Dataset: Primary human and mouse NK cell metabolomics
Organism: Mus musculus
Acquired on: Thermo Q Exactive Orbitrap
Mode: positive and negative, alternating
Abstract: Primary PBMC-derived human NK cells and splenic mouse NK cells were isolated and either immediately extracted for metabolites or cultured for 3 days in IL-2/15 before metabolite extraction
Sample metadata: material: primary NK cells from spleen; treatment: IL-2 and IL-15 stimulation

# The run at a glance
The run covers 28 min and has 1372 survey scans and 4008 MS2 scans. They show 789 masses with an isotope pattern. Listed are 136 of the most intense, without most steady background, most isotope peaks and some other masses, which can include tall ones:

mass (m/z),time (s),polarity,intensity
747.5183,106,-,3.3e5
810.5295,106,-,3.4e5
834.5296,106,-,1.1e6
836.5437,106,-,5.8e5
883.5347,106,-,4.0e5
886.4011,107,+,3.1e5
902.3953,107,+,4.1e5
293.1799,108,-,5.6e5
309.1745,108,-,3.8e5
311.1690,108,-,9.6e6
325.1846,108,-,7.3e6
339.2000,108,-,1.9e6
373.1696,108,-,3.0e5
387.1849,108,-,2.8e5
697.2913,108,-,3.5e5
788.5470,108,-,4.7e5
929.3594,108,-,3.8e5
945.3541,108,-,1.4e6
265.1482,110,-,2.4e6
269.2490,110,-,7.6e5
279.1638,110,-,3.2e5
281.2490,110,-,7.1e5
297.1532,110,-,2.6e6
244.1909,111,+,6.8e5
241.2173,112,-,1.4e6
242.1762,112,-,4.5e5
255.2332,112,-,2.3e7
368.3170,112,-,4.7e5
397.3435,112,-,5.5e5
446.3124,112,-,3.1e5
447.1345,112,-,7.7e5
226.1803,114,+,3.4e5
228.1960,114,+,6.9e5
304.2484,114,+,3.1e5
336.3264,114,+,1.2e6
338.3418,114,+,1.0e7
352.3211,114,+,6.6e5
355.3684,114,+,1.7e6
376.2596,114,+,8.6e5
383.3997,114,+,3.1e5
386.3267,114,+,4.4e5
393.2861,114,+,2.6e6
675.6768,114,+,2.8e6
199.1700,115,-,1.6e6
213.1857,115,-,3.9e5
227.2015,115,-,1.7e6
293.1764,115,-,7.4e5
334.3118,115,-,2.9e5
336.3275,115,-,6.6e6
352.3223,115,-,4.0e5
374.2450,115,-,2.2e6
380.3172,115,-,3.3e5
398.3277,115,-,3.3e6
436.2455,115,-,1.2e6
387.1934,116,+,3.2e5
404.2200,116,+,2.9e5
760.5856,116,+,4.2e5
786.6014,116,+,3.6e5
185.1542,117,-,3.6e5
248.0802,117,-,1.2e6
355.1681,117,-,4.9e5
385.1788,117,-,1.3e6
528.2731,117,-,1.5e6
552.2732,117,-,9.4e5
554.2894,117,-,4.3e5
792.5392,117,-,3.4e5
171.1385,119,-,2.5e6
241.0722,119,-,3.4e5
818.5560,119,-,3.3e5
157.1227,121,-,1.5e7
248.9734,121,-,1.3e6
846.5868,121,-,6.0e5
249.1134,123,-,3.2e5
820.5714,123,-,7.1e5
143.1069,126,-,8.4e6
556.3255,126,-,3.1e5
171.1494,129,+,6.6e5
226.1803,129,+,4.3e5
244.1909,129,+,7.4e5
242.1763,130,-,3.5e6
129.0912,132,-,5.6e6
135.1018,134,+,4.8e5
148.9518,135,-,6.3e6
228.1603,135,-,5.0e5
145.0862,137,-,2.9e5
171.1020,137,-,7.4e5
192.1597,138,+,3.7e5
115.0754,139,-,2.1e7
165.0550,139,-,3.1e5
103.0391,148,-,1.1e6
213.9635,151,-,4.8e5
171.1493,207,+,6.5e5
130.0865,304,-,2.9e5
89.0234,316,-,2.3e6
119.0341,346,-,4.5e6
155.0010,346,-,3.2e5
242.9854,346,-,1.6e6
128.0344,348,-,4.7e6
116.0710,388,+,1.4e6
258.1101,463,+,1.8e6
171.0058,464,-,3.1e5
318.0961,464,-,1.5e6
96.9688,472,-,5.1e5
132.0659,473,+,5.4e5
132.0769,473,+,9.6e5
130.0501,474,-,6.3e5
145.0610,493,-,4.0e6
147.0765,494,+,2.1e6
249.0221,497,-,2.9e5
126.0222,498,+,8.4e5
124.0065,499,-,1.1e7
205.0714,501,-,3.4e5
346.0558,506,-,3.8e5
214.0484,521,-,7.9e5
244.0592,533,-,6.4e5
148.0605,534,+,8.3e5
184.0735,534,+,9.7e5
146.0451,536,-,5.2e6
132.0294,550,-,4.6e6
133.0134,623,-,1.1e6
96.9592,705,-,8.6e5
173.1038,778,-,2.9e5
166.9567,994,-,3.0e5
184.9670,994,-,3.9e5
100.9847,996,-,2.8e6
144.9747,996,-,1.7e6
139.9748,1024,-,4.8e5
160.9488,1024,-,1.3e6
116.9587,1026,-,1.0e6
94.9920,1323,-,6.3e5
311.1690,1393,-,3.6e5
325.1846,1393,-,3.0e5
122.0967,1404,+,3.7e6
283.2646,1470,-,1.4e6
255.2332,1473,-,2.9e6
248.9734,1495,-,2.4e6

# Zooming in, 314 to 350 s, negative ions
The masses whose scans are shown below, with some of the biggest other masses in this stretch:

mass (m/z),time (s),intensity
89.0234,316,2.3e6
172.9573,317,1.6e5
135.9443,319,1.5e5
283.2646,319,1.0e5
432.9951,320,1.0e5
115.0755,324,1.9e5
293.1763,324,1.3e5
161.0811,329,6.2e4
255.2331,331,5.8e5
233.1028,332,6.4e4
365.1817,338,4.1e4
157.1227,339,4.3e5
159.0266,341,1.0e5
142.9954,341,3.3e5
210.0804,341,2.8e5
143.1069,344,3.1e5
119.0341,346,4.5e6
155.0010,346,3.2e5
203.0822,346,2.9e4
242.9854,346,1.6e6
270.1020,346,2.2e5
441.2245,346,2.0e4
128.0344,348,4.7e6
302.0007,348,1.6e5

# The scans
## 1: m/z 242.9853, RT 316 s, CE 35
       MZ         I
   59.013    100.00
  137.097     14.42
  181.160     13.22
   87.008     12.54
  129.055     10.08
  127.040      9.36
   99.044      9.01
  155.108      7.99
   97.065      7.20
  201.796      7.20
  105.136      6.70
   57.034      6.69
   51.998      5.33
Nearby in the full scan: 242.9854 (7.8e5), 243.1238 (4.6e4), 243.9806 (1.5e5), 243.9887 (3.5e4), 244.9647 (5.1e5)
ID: Unknown.

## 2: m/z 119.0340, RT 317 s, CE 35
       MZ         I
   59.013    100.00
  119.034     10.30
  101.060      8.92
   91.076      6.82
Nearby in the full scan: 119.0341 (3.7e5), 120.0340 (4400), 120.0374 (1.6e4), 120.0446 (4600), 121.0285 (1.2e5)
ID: Tentative composition C4H7O4-. Estimated probability 0.51.
Fragment ions: 59.013: C2H3O2- (loss of C2H4O2) | 119.034: precursor

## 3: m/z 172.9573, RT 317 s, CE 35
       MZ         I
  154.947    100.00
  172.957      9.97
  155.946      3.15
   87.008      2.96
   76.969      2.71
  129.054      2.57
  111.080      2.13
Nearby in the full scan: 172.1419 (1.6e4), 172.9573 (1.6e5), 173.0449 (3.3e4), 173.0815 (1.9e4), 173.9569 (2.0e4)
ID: Losses from the precursor: H2O to 154.947. Candidate ion formulas, none certain: C7H3Cl2O- 0.84. If right, neutral C7H4Cl2O, [M-H]-.

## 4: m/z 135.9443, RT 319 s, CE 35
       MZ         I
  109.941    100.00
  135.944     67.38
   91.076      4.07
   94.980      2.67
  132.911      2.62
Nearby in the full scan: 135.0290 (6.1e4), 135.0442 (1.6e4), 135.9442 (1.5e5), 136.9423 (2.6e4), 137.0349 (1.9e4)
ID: Likely inorganic or metal-containing ion. Estimated probability 0.65.

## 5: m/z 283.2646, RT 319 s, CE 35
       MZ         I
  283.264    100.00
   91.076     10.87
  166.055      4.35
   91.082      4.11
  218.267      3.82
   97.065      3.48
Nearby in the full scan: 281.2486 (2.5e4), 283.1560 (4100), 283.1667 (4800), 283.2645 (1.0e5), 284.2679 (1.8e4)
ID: Tentative composition C18H35O2-. Estimated probability 0.54.
Fragment ions: 91.076: C4H11O2- | 97.065: C6H9O- | 283.264: precursor
Possible structures for C18H36O2 [M-H]- (probability): stearic acid, CCCCCCCCCCCCCCCCCC(=O)O: 0.11 | other: 0.89

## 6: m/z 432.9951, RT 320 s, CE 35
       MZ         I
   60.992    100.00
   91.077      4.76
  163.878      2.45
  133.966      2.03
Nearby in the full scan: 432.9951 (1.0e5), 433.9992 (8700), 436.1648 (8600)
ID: Candidate ion formulas, none certain: C12H11N4O10P2- 0.13.

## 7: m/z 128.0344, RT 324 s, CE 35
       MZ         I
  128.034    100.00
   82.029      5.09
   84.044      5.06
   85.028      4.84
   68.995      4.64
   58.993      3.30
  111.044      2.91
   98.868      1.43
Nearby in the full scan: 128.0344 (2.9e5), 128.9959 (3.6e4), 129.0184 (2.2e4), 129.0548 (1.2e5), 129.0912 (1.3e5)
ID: Composition C5H6NO3-; not identified further. Estimated probability 0.97. Class: Carboxylic acids and derivatives. A better scan would help confirm this.
Fragment ions: 82.029: C4H4NO- (loss of CH2O2) | 84.044: C4H6NO- (loss of CO2) | 85.028: C4H5O2- (loss of HNCO) | 128.034: precursor

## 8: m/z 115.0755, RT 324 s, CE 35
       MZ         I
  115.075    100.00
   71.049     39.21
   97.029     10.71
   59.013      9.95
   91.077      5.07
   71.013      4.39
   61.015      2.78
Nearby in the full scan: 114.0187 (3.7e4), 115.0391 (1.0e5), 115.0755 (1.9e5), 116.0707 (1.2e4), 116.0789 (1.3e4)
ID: Losses from the precursor: C4H8 to 59.013. Candidate ion formulas, none certain: C6H11O2- 0.68. If right, neutral C6H12O2, [M-H]-. If C6H11O2-: peaks explained: 71.049 C4H7O-, 71.013 C3H3O2-, 59.013 C2H3O2-.

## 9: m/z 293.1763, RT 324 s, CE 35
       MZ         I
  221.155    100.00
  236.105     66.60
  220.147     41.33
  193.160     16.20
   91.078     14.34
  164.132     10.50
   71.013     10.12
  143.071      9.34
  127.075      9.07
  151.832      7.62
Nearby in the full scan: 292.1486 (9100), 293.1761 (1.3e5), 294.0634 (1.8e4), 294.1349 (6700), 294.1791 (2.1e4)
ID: [M-H]- of C17H26O4; a weak lead is CC(C)(C)C1=CC(O)(CCC(=O)O)C=C(C(C)(C)C)C1=O or something close to it. Estimated probability 0.50.
Fragment ions: 71.013: C3H3O2- | 91.078: C4H11O2- | 127.075: C7H11O2- | 143.071: C7H11O3- | 193.160: C13H21O- | 221.155: C14H21O2- (loss of C3H4O2)
Possible structures for C17H26O4 [M-H]- (probability): CC(C)(C)C1=CC(O)(CCC(=O)O)C=C(C(C)(C)C)C1=O: 0.33 | 2-(3,5-ditert-butyl-4-hydroxyphenoxy)propanoic acid, CC(Oc1cc(C(C)(C)C)c(O)c(C(C)(C)C)c1)C(=O)O: 0.10 | other: 0.57

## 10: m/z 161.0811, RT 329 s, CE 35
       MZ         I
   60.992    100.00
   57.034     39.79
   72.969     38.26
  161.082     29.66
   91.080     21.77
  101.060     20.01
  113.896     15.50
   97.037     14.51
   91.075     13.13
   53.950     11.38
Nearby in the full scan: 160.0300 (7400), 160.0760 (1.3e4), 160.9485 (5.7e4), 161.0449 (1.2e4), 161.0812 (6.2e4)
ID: Small ions: 57.034 C3H5O-. The spectrum may be mixed.

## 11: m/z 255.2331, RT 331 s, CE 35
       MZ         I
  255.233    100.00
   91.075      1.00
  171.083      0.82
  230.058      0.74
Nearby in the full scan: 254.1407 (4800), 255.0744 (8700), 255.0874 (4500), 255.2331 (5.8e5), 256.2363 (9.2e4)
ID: Tentative composition C16H31O2-.

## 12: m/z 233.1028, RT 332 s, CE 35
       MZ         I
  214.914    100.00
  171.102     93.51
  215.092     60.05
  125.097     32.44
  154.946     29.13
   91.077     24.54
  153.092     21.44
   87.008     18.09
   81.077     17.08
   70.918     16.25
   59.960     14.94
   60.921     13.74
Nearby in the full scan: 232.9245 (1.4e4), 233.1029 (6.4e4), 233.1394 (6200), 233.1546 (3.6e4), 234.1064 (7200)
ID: Composition C10H17O6-; not identified further. Estimated probability 0.94. Class: Fatty Acyls. This ion alone may not settle the call.
Fragment ions: 87.008: C3H3O3- | 91.077: C4H11O2- | 125.097: C8H13O- | 153.092: C9H13O2- (loss of CH4O4) | 171.102: C9H15O3- (loss of CH2O3) | 215.092: C10H15O5- (loss of H2O)

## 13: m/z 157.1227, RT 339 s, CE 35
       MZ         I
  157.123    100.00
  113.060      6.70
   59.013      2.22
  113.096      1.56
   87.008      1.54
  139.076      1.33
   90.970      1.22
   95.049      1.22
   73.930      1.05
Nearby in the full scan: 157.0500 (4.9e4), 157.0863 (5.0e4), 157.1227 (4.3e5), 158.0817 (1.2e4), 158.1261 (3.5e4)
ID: Likely formula C9H18O2 ([M-H]-, ion C9H17O2-). A better scan would help confirm this. Estimated probability 0.92.
Fragment ions: 59.013: C2H3O2- (loss of C7H14) | 95.049: C6H7O- | 113.060: C6H9O2- (loss of C3H8) | 113.096: C7H13O- (loss of C2H4O) | 157.123: precursor

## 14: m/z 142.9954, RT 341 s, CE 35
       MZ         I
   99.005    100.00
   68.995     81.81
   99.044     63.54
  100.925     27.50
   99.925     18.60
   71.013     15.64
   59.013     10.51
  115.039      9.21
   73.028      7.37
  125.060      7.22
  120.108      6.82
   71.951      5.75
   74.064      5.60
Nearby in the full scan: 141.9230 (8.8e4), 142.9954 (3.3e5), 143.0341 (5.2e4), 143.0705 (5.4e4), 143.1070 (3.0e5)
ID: Losses from the precursor: CO2 to 99.005, C2H2O3 to 68.995. Small ions: 71.013 C3H3O2-, 59.013 C2H3O2-. The spectrum may be mixed.

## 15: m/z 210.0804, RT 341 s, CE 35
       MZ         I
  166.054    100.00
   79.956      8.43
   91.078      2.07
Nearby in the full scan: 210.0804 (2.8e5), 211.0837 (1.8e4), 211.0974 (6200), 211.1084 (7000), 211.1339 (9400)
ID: Candidate ion formulas, none certain: C7H16NO4S- 0.69. If right, neutral C7H17NO4S, [M-H]-.

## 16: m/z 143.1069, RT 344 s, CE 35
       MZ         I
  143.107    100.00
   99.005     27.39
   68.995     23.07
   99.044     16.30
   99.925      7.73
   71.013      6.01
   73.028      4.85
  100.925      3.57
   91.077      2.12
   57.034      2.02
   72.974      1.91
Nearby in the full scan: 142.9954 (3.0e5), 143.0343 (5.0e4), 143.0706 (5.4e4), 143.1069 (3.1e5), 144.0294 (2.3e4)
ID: Small ions: 91.077 C4H11O2-, 73.028 C3H5O2-, 71.013 C3H3O2-, 57.034 C3H5O-. The spectrum may be mixed.

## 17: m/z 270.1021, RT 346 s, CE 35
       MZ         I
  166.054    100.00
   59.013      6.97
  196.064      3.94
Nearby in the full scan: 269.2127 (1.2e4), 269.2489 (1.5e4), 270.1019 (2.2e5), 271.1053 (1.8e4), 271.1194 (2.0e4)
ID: Small ions: 59.013 C2H3O2-. Candidate ion formulas, none certain: C9H20NO6S- 0.39; C11H17N3O3P- 0.09.

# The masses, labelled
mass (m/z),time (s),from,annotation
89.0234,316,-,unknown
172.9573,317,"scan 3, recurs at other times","unknown (perhaps background, or a peak's tail)"
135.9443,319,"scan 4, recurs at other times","probably an inorganic or metal-containing ion (perhaps background, or a peak's tail)"
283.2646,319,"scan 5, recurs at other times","tentatively C18H35O2- (perhaps background, or a peak's tail)"
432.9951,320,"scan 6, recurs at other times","unknown (perhaps background, or a peak's tail)"
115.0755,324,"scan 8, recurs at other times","unknown (perhaps background, or a peak's tail)"
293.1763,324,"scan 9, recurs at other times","tentatively CC(C)(C)C1=CC(O)(CCC(=O)O)C=C(C(C)(C)C)C1=O or an isomer, C17H26O4 [M-H]-, usually a lab contaminant (perhaps background, or a peak's tail)"
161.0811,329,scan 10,unknown
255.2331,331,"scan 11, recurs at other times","tentatively C16H31O2- (perhaps background, or a peak's tail)"
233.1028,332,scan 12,probably C10H17O6-
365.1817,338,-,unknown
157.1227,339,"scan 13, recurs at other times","probably C9H18O2 [M-H]- (perhaps background, or a peak's tail)"
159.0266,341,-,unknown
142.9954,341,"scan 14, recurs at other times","unknown (perhaps background, or a peak's tail)"
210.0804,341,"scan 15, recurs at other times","unknown (perhaps background, or a peak's tail)"
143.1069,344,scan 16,unknown
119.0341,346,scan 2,tentatively C4H7O4-
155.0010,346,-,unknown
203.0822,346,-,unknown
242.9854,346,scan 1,unknown
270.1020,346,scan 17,unknown
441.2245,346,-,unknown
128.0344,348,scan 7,probably C5H6NO3-
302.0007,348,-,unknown